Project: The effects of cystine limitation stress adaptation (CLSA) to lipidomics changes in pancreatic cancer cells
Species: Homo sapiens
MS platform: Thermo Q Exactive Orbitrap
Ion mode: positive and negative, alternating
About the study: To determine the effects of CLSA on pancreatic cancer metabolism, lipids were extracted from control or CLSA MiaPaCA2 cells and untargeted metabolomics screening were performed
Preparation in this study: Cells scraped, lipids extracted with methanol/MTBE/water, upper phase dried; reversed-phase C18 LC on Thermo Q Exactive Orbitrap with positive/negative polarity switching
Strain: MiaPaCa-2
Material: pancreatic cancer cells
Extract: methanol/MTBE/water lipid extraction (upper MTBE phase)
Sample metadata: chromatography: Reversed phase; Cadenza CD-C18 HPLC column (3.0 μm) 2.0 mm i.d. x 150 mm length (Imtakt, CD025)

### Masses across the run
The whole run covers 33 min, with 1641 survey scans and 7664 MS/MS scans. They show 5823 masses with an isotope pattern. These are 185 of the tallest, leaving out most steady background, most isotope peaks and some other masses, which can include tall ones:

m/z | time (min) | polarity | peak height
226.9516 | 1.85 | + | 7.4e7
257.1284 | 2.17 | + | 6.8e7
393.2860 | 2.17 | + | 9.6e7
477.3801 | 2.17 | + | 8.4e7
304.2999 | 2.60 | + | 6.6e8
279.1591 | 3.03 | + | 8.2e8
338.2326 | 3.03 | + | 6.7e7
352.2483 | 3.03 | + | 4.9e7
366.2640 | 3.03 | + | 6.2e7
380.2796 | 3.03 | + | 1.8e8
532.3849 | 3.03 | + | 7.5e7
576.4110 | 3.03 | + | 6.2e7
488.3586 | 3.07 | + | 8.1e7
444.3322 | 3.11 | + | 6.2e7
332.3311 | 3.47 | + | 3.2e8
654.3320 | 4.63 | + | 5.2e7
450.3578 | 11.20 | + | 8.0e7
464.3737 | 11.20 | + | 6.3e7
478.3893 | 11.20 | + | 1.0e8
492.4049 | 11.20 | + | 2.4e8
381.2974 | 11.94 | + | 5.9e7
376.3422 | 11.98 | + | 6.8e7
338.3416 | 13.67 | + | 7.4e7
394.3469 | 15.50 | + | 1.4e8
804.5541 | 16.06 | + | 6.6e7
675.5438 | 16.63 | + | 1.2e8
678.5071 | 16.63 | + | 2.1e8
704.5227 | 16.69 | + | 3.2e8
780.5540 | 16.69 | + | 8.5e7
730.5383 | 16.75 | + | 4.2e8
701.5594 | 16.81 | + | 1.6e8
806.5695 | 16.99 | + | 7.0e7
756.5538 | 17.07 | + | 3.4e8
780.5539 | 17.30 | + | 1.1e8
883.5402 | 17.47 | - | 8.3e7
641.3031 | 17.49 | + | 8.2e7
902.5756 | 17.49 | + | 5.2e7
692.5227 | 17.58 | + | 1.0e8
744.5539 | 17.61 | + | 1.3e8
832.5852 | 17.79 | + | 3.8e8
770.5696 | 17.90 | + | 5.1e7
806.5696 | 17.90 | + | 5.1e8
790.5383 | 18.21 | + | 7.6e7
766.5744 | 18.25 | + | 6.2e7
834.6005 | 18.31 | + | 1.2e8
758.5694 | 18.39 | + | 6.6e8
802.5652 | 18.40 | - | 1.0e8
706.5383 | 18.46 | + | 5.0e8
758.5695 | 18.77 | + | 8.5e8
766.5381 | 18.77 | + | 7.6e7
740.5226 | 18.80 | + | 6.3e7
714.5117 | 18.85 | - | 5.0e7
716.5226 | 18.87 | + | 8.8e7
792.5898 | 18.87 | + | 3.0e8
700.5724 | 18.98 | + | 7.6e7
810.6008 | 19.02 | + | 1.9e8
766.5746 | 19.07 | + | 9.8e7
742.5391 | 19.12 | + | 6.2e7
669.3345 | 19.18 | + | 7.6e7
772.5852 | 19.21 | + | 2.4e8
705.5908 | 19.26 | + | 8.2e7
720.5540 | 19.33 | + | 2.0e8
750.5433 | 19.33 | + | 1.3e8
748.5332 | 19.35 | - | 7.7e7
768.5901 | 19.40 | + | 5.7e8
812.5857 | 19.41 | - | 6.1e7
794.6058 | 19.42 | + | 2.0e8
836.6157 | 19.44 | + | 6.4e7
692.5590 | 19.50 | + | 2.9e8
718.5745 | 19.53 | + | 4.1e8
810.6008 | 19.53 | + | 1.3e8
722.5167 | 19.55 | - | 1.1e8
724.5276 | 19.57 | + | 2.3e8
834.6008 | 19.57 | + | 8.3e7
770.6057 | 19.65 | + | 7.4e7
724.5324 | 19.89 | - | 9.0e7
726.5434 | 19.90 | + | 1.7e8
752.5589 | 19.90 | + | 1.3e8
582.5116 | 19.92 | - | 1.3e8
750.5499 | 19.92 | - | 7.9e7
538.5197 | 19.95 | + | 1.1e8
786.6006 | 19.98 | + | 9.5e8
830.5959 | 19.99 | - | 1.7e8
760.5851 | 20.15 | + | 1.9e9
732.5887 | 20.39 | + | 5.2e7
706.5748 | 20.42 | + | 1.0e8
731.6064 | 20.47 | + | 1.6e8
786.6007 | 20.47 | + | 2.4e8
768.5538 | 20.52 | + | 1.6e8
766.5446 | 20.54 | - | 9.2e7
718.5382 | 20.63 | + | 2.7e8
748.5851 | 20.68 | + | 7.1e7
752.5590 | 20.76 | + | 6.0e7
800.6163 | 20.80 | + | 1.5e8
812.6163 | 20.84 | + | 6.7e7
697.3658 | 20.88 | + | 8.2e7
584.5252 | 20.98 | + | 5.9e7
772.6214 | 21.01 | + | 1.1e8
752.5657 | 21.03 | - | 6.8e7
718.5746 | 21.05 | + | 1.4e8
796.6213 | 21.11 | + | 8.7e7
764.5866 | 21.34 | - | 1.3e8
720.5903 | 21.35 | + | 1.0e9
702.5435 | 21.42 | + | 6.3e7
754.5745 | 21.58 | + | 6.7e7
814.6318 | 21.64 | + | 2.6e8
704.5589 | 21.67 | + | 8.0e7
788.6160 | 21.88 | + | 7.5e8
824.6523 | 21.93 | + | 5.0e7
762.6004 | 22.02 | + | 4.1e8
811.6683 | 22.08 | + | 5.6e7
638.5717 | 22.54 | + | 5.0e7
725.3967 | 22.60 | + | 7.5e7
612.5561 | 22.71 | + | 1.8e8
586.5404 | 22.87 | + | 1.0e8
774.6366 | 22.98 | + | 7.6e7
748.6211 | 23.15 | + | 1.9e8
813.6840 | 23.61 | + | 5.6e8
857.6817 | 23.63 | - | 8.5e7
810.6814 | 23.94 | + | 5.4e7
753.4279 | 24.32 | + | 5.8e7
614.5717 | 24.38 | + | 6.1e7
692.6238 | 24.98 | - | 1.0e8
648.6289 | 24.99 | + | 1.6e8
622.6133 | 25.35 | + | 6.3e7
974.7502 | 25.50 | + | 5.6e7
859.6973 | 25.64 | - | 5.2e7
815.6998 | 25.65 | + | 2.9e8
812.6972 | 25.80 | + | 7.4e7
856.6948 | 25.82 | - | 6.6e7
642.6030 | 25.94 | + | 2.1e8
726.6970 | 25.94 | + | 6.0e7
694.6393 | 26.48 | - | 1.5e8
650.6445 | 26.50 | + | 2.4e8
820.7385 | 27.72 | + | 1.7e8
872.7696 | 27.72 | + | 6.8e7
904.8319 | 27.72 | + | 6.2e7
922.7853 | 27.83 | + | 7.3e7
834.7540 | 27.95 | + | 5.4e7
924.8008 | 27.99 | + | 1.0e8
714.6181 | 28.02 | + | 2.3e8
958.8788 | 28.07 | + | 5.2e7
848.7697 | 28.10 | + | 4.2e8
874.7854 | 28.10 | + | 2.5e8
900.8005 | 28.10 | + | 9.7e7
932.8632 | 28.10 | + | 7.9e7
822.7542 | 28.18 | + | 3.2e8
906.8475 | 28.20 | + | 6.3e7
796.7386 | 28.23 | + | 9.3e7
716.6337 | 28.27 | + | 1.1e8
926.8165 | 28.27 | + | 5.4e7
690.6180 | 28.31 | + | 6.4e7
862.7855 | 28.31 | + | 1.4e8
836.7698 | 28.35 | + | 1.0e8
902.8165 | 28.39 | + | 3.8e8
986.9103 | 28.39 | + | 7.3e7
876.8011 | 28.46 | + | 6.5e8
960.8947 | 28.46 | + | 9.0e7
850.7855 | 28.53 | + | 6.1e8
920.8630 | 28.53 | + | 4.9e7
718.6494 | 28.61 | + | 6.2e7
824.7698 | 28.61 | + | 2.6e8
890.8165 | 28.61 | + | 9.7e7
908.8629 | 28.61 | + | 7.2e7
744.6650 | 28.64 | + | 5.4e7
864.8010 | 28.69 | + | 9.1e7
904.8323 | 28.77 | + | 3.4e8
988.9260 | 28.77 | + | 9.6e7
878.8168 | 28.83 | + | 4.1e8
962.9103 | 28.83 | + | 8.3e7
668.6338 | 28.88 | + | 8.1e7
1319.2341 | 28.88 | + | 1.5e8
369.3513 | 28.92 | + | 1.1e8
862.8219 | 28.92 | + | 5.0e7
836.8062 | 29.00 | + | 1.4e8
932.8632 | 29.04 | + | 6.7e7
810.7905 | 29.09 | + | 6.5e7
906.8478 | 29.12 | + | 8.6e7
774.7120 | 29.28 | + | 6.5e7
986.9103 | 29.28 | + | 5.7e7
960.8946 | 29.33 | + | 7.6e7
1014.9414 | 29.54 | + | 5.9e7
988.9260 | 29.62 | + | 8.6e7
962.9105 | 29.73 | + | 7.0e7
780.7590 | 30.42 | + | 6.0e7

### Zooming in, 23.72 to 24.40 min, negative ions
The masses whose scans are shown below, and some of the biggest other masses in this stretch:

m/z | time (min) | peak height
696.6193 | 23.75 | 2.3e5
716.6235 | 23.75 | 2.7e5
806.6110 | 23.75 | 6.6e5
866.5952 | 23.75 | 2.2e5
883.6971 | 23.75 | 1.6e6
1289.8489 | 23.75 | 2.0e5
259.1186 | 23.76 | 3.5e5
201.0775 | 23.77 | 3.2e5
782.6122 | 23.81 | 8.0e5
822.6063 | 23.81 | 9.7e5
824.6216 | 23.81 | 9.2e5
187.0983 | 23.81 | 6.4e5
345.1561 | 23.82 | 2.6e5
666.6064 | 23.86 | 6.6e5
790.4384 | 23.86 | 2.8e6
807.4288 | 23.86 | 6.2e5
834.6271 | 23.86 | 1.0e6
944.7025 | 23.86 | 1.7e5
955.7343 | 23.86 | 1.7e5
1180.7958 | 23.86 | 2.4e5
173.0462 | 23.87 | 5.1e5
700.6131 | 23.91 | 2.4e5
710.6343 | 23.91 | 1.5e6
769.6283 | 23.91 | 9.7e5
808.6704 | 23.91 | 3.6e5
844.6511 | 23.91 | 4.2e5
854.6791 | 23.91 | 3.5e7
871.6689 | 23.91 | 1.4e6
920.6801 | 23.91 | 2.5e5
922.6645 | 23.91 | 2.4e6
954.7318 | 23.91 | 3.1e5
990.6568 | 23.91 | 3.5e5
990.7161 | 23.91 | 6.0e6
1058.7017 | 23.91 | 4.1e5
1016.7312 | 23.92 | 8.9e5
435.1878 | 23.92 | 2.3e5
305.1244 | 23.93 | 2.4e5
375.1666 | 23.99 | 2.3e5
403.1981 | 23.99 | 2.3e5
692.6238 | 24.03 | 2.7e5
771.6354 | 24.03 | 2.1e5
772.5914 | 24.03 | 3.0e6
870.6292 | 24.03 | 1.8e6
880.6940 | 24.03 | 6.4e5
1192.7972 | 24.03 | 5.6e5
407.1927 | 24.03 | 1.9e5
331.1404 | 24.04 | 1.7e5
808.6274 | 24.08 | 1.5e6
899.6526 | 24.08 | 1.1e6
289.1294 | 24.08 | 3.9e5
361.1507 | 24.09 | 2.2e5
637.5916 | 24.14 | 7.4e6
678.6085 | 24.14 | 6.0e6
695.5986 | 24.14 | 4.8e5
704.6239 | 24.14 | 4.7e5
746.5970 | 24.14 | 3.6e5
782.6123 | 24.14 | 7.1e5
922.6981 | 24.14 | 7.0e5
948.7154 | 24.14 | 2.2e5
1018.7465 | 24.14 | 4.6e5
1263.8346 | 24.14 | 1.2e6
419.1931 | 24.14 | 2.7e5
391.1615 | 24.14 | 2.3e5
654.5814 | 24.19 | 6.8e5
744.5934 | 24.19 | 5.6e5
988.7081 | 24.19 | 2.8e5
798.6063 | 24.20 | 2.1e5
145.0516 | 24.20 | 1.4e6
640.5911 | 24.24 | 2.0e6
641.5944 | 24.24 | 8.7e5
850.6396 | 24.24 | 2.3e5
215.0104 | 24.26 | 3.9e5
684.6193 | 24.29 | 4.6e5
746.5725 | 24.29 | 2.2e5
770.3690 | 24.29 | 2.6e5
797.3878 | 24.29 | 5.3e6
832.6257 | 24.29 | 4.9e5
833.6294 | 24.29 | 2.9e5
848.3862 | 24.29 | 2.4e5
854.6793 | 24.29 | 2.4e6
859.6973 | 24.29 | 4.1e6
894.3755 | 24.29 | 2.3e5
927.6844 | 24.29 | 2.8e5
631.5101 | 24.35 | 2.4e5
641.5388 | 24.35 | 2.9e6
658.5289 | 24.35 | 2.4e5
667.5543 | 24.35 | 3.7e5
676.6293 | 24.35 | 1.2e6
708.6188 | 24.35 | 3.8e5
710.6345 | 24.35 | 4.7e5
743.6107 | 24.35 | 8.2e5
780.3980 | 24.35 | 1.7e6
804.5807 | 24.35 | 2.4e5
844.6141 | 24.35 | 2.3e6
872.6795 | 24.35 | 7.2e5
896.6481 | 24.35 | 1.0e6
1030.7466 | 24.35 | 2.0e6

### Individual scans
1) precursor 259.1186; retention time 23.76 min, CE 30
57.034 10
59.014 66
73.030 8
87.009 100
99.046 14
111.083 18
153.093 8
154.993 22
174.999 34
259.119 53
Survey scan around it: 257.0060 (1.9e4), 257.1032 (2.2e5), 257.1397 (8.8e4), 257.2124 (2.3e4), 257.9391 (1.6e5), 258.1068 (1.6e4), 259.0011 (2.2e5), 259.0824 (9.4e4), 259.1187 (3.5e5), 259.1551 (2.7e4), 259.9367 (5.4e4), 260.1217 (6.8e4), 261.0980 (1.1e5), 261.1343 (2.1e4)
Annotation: Ion formula probably C12H19O6-.
Assigned peaks: 57.034 = C3H5O-; 59.014 = C2H3O2-; 73.030 = C3H5O2-; 87.009 = C3H3O3-; 99.046 = C5H7O2-; 111.083 = C7H11O-; 153.093 = C9H13O2-; 259.119 = C12H19O6- (precursor)

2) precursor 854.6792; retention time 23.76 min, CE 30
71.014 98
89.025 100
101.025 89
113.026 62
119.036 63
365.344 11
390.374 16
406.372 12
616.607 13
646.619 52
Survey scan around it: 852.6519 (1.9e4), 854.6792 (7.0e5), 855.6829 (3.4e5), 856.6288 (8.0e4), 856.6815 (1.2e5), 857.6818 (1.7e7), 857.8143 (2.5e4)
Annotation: Low-mass fragments fit 89.025 C3H5O3-, 71.014 C3H3O2-. Often a marker: 89.025 (lactate); isomers are possible.

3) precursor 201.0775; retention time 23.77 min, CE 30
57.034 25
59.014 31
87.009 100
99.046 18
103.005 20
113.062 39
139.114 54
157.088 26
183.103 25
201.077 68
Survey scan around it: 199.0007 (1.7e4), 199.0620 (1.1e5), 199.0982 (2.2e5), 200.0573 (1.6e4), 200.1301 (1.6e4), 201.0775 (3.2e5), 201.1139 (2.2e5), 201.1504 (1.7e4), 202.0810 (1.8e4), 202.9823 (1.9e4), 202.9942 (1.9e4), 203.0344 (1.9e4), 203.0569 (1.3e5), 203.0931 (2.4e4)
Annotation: Ion formula probably C9H13O5-.
Assigned peaks: 57.034 = C3H5O-; 59.014 = C2H3O2-; 87.009 = C3H3O3-; 99.046 = C5H7O2-; 103.005 = C3H3O4-; 113.062 = C6H9O2-; 157.088 = C8H13O3-; 201.077 = C9H13O5- (precursor)

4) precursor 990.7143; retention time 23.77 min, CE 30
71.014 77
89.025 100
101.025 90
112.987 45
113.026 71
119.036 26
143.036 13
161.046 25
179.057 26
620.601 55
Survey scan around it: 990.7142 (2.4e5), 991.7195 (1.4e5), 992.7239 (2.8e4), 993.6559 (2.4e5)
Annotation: Low-mass fragments fit 89.025 C3H5O3-, 71.014 C3H3O2-. Often a marker: 89.025 (lactate); isomers are possible.

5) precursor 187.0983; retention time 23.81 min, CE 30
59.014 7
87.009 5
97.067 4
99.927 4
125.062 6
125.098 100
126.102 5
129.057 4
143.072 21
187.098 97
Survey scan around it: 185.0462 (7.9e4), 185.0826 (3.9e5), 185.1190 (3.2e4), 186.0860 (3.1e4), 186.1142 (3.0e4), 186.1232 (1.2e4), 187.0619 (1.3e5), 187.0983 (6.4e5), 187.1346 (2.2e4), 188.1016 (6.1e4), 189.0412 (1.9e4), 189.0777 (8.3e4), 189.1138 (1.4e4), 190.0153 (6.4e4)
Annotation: Ion formula probably C9H15O4-. This spectrum alone may not be enough to confirm it.
Assigned peaks: 59.014 = C2H3O2-; 87.009 = C3H3O3-; 97.067 = C6H9O-; 125.062 = C7H9O2-; 125.098 = C8H13O-; 143.072 = C7H11O3-; 187.098 = C9H15O4- (precursor)

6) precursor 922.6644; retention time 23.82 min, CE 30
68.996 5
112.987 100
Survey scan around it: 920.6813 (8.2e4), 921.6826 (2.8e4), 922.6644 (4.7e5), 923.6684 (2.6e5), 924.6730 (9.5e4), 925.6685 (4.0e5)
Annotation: A weak lead: HexCer 42:2;O2, C48H91NO8, [M+CF3COO]-. This ion alone may not settle the call.
Assigned peaks: 68.996 = CF3-; 112.987 = C2F3O2-

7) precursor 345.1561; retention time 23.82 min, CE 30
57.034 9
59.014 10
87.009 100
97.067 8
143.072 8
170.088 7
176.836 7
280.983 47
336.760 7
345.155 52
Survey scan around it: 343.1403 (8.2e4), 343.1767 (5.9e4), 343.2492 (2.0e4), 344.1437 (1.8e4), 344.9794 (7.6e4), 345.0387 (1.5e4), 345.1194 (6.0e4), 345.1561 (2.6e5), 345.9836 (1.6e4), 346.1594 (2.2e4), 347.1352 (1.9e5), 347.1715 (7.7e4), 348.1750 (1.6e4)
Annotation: Ion formula probably C16H25O8-. This spectrum alone may not be enough to confirm it.
Assigned peaks: 57.034 = C3H5O-; 59.014 = C2H3O2-; 87.009 = C3H3O3-; 97.067 = C6H9O-; 143.072 = C7H11O3-; 345.155 = C16H25O8- (precursor)

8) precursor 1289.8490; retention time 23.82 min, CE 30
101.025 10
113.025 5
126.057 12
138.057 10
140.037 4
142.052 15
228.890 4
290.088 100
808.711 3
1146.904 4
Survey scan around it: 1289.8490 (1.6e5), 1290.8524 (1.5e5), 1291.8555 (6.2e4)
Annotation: Low-mass fragments fit 142.052 C6H8NO3-, 138.057 C7H8NO2-, 126.057 C6H8NO2-, 113.025 C5H5O3-.

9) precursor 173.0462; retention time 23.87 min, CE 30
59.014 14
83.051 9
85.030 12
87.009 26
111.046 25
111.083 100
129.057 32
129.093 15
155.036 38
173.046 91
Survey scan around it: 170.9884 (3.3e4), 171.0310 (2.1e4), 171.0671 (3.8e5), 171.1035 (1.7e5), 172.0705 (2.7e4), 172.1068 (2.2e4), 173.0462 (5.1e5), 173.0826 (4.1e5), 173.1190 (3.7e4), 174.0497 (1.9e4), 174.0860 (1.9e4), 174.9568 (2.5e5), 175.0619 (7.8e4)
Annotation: The ion is C7H9O5-.
Assigned peaks: 59.014 = C2H3O2-; 83.051 = C5H7O-; 85.030 = C4H5O2-; 87.009 = C3H3O3-; 111.046 = C6H7O2-; 129.057 = C6H9O3-; 155.036 = C7H7O4-; 173.046 = C7H9O5- (precursor)

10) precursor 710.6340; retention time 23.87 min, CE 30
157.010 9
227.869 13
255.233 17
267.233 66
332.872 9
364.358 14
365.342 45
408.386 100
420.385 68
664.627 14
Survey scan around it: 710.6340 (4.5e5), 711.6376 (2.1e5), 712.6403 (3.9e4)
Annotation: Mass differences fit CH2O2 to 664.627. Candidate ion formulas, none certain: C43H84NO6- 0.69. Assuming C43H84NO6-: fragments: 664.627 C42H82NO4-, 420.385 C27H50NO2-, 408.386 C26H50NO2-, 365.342 C24H45O2-, 364.358 C24H46NO-, 267.233 C17H31O2-, 255.233 C16H31O2-.

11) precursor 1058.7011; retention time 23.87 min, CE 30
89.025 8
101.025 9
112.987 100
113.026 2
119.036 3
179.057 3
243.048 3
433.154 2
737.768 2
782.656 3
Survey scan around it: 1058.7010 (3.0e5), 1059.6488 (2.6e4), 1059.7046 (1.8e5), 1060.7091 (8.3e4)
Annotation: A weak lead: Hex2Cer 40:1;O2, C52H99NO13, [M+CF3COO]-. This ion alone may not settle the call.
Assigned peaks: 89.025 = C3H5O3-; 101.025 = C4H5O3-; 112.987 = C2F3O2-

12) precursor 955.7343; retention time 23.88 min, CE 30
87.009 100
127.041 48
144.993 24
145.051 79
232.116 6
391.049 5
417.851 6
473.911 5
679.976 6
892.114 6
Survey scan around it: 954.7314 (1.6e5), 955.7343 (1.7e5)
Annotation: Low-mass fragments fit 127.041 C6H7O3-, 87.009 C3H3O3-.

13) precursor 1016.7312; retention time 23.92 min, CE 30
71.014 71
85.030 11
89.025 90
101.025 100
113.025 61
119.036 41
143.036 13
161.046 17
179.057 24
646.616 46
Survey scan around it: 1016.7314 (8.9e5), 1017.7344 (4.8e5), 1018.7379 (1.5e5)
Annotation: Low-mass fragments fit 89.025 C3H5O3-, 85.030 C4H5O2-, 71.014 C3H3O2-. Often a marker: 89.025 (lactate); isomers are possible.

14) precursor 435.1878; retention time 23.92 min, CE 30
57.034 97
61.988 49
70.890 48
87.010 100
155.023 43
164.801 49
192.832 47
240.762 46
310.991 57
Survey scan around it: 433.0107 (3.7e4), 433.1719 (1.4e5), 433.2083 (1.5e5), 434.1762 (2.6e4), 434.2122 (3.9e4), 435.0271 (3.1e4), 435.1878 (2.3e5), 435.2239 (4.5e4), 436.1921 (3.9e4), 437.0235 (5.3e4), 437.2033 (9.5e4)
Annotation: Ion formula probably C19H31O11-. This ion alone may not settle the call. Much of the strong signal is not assigned to this ion.

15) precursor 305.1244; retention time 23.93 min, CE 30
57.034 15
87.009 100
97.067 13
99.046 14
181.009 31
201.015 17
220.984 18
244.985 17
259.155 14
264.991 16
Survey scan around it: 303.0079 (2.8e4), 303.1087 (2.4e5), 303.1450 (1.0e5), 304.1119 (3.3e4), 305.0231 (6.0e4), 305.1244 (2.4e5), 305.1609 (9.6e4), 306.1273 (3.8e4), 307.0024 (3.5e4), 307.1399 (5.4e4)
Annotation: Ion formula probably C13H21O8-. This ion alone may not settle the call.
Assigned peaks: 57.034 = C3H5O-; 87.009 = C3H3O3-; 97.067 = C6H9O-; 99.046 = C5H7O2-

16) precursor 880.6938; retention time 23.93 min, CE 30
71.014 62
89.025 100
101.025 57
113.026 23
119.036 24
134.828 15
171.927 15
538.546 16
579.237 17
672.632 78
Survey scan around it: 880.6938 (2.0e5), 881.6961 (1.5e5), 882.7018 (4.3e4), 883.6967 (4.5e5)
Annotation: Low-mass fragments fit 89.025 C3H5O3-, 71.014 C3H3O2-. Often a marker: 89.025 (lactate); isomers are possible.

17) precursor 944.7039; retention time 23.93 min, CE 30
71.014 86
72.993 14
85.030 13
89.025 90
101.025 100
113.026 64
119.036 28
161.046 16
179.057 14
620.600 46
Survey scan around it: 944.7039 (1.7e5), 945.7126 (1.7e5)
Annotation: Ion formula probably C52H98NO13-.
Assigned peaks: 71.014 = C3H3O2-; 72.993 = C2HO3-; 85.030 = C4H5O2-; 89.025 = C3H5O3-; 101.025 = C4H5O3-; 113.026 = C5H5O3-; 119.036 = C4H7O4-; 161.046 = C6H9O5-; 179.057 = C6H11O6-; 620.600 = C40H78NO3-

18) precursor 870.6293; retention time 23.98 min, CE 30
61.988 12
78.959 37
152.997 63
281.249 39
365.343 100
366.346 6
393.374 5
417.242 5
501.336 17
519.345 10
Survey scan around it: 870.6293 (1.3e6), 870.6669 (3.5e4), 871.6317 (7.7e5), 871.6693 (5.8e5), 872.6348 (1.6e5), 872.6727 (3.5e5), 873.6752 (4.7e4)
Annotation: Ion formula probably C48H89NO10P-. Likely class: Glycerophospholipids.
Assigned peaks: 78.959 = O3P-; 152.997 = C3H6O5P-; 281.249 = C18H33O2-; 365.343 = C24H45O2-; 393.374 = C26H49O2-; 417.242 = C21H38O6P-; 501.336 = C27H50O6P-; 519.345 = C27H52O7P-

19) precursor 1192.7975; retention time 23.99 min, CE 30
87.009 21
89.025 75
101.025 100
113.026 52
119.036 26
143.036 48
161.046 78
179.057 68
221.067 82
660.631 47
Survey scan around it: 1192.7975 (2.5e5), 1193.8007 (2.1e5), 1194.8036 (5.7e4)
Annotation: Tentatively iGb3Cer d18:1/24:1, CCCCCCCCC=CCCCCCCCCCCCCCC(=O)NC(COC1OC(CO)C(OC2OC(CO)C(O)C(OC3OC(CO)C(O)C(O)C3O)C2O)C(O)C1O)C(O)C=CCCCCCCCCCCCCC or a related isomer (C60H111NO18, [M+CH3COO]-). Likely class: Sphingolipids.
Assigned peaks: 87.009 = C3H3O3-; 89.025 = C3H5O3-; 101.025 = C4H5O3-; 119.036 = C4H7O4-; 143.036 = C6H7O4-; 161.046 = C6H9O5-; 179.057 = C6H11O6-; 221.067 = C8H13O7-

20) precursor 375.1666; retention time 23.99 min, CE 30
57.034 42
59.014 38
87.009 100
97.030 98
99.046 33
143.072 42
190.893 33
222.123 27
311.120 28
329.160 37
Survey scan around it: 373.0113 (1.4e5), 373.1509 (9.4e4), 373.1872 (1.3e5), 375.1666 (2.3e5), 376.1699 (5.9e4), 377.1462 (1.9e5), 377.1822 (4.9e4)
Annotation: Ion formula probably C17H27O9-.
Assigned peaks: 57.034 = C3H5O-; 59.014 = C2H3O2-; 87.009 = C3H3O3-; 97.030 = C5H5O2-; 99.046 = C5H7O2-; 143.072 = C7H11O3-; 329.160 = C16H25O7-

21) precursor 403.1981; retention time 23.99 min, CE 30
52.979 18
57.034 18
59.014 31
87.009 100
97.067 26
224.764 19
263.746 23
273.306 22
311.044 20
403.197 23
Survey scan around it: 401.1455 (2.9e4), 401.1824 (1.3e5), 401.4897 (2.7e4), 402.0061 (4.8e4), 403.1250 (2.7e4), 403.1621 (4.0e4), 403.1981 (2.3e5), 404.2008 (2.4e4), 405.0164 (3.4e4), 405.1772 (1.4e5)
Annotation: Low-mass fragments fit 87.009 C3H3O3-, 59.014 C2H3O2-, 57.034 C3H5O-. Candidate ion formulas, none certain: C19H31O9- 0.46.

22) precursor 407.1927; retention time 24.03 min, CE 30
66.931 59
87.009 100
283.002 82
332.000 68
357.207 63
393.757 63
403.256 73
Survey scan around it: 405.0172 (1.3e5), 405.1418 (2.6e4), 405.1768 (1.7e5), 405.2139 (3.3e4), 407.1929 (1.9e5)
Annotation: Ion formula probably C18H31O10-. Much of the strong signal is not assigned to this ion.

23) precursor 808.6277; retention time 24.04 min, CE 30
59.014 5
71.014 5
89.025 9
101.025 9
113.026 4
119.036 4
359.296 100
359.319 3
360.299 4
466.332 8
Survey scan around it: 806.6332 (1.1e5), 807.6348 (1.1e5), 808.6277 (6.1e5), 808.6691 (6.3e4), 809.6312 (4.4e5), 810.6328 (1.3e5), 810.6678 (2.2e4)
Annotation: Low-mass fragments fit 89.025 C3H5O3-, 71.014 C3H3O2-, 59.014 C2H3O2-.

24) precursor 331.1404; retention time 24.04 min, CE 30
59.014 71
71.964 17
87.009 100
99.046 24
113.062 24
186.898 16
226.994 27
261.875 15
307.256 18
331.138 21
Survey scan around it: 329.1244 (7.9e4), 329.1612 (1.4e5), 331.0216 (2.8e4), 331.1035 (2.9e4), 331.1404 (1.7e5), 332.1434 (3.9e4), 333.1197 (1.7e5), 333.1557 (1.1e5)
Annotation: Ion formula probably C15H23O8-.
Assigned peaks: 59.014 = C2H3O2-; 87.009 = C3H3O3-; 99.046 = C5H7O2-; 331.138 = C15H23O8- (precursor)

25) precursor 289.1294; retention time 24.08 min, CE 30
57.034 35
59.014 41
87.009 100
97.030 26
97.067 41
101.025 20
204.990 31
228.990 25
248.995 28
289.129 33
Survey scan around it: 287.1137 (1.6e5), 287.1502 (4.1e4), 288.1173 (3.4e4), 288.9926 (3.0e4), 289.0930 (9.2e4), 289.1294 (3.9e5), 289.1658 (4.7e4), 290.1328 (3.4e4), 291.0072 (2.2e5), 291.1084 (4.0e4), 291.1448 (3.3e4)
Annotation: Ion formula probably C13H21O7-.
Assigned peaks: 57.034 = C3H5O-; 59.014 = C2H3O2-; 87.009 = C3H3O3-; 97.030 = C5H5O2-; 97.067 = C6H9O-; 101.025 = C4H5O3-; 289.129 = C13H21O7- (precursor)

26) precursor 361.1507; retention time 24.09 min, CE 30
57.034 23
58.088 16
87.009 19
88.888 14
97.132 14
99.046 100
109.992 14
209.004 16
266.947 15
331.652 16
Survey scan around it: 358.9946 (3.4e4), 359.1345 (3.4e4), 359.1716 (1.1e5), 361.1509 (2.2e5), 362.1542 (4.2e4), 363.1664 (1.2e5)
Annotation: Ion formula probably C16H25O9-. A better scan would help confirm this.

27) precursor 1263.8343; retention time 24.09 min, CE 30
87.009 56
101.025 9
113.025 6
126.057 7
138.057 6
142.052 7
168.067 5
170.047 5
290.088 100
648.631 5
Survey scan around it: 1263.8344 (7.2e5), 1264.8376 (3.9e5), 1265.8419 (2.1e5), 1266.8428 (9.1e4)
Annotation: Likely formula C65H120N2O21 ([M-H]-, ion C65H119N2O21-). Likely class: Sphingolipids.
Possible structures for C65H120N2O21 [M-H]- (probability): 28% GM3 d18:1/24:0, CCCCCCCCCCCCCC=CC(O)C(COC1OC(CO)C(OC2OC(CO)C(O)C(OC3(C(=O)O)CC(O)C(NC(C)=O)C(C(O)C(O)CO)O3)C2O)C(O)C1O)NC(=O)CCCCCCCCCCCCCCCCCCCCCCC; 10% GM3 d20:1/22:0, CCCCCCCCCCCCCCCC=CC(O)C(COC1OC(CO)C(OC2OC(CO)C(O)C(OC3(C(=O)O)CC(O)C(NC(C)=O)C(C(O)C(O)CO)O3)C2O)C(O)C1O)NC(=O)CCCCCCCCCCCCCCCCCCCCC; 62% not listed
Assigned peaks: 87.009 = C3H3O3-; 101.025 = C4H5O3-; 113.025 = C5H5O3-; 126.057 = C6H8NO2-; 138.057 = C7H8NO2-; 142.052 = C6H8NO3-; 168.067 = C8H10NO3-; 170.047 = C7H8NO4-; 290.088 = C11H16NO8-

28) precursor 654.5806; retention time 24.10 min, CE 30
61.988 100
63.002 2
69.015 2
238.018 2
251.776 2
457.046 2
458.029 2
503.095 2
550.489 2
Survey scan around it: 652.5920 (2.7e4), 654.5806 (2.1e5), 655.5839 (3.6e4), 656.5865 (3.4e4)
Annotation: Candidate ion formulas, none certain: C43H76NO3- 0.20.

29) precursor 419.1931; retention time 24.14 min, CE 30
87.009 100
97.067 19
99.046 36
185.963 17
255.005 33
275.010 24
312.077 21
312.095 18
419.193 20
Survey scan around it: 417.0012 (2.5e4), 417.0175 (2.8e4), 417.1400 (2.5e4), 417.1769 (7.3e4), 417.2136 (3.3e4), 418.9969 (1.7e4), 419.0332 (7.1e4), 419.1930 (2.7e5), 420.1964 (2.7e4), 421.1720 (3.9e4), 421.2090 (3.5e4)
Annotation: Low-mass fragments fit 97.067 C6H9O-, 87.009 C3H3O3-.

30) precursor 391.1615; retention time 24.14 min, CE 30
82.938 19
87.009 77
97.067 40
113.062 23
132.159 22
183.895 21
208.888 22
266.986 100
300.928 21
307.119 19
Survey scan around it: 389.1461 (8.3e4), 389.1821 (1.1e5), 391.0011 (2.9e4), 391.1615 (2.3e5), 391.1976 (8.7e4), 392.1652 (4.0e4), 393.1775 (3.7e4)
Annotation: Ion formula probably C17H27O10-. This ion alone may not settle the call. Much of the strong signal is not assigned to this ion.

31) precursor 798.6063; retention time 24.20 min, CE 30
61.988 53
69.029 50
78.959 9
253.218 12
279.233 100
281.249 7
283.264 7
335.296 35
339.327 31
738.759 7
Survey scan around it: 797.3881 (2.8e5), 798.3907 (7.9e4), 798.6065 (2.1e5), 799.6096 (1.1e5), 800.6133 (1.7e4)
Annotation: Ion formula probably C45H85NO8P-. Likely class: Glycerophospholipids. A better scan would help confirm this.
Assigned peaks: 78.959 = O3P-; 253.218 = C16H29O2-; 279.233 = C18H31O2-; 281.249 = C18H33O2-; 283.264 = C18H35O2-; 335.296 = C22H39O2-; 339.327 = C22H43O2-

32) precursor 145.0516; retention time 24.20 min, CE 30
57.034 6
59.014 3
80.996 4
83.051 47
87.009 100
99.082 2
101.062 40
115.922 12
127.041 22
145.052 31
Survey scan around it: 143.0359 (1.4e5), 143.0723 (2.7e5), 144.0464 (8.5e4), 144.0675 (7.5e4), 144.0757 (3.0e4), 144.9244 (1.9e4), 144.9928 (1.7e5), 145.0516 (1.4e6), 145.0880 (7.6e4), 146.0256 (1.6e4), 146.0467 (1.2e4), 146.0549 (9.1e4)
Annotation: Ion formula probably C6H9O4-.
Assigned peaks: 57.034 = C3H5O-; 83.051 = C5H7O-; 87.009 = C3H3O3-; 101.062 = C5H9O2-; 127.041 = C6H7O3-; 145.052 = C6H9O4- (precursor)

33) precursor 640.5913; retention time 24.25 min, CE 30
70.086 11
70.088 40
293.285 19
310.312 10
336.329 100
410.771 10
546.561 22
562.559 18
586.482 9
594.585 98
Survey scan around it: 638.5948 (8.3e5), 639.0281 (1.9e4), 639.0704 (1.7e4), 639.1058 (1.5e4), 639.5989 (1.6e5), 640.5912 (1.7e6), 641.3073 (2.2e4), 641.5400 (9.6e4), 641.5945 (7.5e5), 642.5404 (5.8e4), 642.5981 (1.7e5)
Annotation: Ion formula probably C39H78NO5-. Likely class: Sphingolipids.
Assigned peaks: 293.285 = C20H37O-; 310.312 = C20H40NO-; 336.329 = C22H42NO-; 546.561 = C37H72NO-; 562.559 = C37H72NO2-; 594.585 = C38H76NO3-

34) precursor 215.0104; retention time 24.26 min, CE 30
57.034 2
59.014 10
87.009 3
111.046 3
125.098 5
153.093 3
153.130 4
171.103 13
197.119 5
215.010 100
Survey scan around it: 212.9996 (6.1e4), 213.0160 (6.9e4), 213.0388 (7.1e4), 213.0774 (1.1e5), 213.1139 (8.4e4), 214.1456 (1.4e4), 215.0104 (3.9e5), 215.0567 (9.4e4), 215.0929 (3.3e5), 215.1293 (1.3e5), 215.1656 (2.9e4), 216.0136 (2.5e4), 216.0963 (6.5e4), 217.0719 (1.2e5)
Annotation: Low-mass fragments fit 87.009 C3H3O3-, 59.014 C2H3O2-, 57.034 C3H5O-. The spectrum may be mixed.

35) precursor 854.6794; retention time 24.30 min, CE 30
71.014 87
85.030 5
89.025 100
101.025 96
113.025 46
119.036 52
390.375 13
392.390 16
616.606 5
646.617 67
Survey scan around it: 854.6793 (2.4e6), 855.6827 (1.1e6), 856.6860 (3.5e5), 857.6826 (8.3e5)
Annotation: Low-mass fragments fit 89.025 C3H5O3-, 85.030 C4H5O2-, 71.014 C3H3O2-. Often a marker: 89.025 (lactate); isomers are possible.

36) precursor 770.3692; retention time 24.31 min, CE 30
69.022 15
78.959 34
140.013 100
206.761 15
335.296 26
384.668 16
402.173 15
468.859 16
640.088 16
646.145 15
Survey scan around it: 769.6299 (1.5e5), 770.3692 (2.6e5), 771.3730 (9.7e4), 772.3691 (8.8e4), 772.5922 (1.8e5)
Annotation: Unknown.

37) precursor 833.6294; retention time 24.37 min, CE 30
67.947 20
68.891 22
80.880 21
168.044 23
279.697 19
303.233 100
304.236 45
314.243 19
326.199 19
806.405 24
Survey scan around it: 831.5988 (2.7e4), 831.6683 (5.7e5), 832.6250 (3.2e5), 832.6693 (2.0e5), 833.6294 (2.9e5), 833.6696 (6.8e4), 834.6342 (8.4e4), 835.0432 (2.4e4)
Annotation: Ion formula probably C49H87NO7P-. The selected precursor is its M+1 isotope peak.

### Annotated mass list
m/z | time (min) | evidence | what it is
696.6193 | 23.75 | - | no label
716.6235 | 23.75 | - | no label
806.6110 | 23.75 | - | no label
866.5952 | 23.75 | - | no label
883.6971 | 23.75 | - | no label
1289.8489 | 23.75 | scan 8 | no label
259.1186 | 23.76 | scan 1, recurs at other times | tentatively C12H19O6- (perhaps background, or a peak's tail)
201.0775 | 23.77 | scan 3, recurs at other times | tentatively C9H13O5- (perhaps background, or a peak's tail)
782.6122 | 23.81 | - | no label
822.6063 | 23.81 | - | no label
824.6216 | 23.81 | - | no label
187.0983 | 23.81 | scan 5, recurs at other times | tentatively C9H15O4- (perhaps background, or a peak's tail)
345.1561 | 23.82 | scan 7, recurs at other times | tentatively C16H25O8- (perhaps background, or a peak's tail)
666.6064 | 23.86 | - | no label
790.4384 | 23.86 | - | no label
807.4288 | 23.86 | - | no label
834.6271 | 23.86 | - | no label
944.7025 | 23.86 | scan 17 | tentatively C52H98NO13-
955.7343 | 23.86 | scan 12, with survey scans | probably an isotope peak of 954.7318
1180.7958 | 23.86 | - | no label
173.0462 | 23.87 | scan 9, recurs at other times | C7H9O5- (perhaps background, or a peak's tail)
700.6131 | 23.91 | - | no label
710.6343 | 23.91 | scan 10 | no label
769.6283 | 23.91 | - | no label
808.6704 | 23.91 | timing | probably [M-H]- of the molecule that gives 922.6645 (tentatively HexCer 42:2;O2)
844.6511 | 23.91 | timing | probably [M+Cl]- of the molecule that gives 922.6645 (tentatively HexCer 42:2;O2)
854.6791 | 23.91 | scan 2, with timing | probably [M+HCOO]- of the molecule that gives 922.6645 (tentatively HexCer 42:2;O2)
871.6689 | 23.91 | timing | probably [M+NO3]- of the molecule that gives 922.6645 (tentatively HexCer 42:2;O2)
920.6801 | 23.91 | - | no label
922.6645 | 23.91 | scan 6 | tentatively HexCer 42:2;O2, C48H91NO8 [M+CF3COO]-
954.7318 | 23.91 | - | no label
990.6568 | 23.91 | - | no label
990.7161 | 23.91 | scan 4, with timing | probably [M+HCOO]- of the molecule that gives 1058.7017 (tentatively Hex2Cer 40:1;O2)
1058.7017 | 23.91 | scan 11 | tentatively Hex2Cer 40:1;O2, C52H99NO13 [M+CF3COO]-
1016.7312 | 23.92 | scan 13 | no label
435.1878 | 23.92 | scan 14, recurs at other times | tentatively C19H31O11- (the spectrum may be mixed) (perhaps background, or a peak's tail)
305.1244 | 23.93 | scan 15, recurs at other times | tentatively C13H21O8- (perhaps background, or a peak's tail)
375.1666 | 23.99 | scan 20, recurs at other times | tentatively C17H27O9- (perhaps background, or a peak's tail)
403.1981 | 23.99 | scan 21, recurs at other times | no label (perhaps background, or a peak's tail)
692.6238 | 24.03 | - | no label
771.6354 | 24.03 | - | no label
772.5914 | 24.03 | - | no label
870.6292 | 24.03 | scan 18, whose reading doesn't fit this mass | no label
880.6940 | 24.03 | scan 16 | no label
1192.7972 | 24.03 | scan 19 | tentatively iGb3Cer d18:1/24:1 or an isomer, C60H111NO18 [M+CH3COO]-
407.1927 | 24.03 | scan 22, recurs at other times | tentatively C18H31O10- (the spectrum may be mixed) (perhaps background, or a peak's tail)
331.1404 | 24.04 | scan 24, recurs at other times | tentatively C15H23O8- (perhaps background, or a peak's tail)
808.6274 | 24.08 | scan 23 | no label
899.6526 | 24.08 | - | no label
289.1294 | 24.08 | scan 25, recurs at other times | tentatively C13H21O7- (perhaps background, or a peak's tail)
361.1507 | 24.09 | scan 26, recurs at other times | tentatively C16H25O9- (perhaps background, or a peak's tail)
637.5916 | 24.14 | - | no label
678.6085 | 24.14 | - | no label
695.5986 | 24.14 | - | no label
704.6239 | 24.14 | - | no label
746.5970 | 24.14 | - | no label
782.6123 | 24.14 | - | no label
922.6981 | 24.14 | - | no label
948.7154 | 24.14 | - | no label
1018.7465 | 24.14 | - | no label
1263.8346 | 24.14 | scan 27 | probably C65H120N2O21 [M-H]-
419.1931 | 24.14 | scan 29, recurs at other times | no label (perhaps background, or a peak's tail)
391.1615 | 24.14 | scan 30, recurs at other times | tentatively C17H27O10- (the spectrum may be mixed) (perhaps background, or a peak's tail)
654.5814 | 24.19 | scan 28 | no label
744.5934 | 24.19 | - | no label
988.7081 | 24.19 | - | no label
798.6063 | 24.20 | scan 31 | tentatively C45H85NO8P-
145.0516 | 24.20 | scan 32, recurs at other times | tentatively C6H9O4- (perhaps background, or a peak's tail)
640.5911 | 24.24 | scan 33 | tentatively C39H78NO5-
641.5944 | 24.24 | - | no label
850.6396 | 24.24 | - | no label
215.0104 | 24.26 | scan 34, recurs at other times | no label (perhaps background, or a peak's tail)
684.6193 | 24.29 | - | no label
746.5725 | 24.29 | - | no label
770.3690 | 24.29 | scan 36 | no label
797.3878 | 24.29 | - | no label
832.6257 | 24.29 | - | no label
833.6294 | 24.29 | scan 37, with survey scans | probably an isotope peak of 832.6257
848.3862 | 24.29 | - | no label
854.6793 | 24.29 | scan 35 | no label
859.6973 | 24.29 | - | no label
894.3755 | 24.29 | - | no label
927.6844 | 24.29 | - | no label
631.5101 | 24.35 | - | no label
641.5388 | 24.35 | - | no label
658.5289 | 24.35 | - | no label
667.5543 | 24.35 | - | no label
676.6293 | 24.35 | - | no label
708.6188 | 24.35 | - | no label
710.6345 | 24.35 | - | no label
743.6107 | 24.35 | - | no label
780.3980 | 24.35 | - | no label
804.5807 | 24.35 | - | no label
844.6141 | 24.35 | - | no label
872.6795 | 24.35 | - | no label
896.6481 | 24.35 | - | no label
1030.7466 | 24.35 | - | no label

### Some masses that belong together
- At 23.91 min, 5 masses probably come from one molecule, tentatively HexCer 42:2;O2 (C48H91NO8): 922.6645 [M+CF3COO]-, 808.6704 [M-H]-, 854.6791 [M+HCOO]-, 844.6511 [M+Cl]- and 871.6689 [M+NO3]-.
- At 23.91 min, 2 masses probably come from one molecule, tentatively Hex2Cer 40:1;O2 (C52H99NO13): 1058.7017 [M+CF3COO]- and 990.7161 [M+HCOO]-.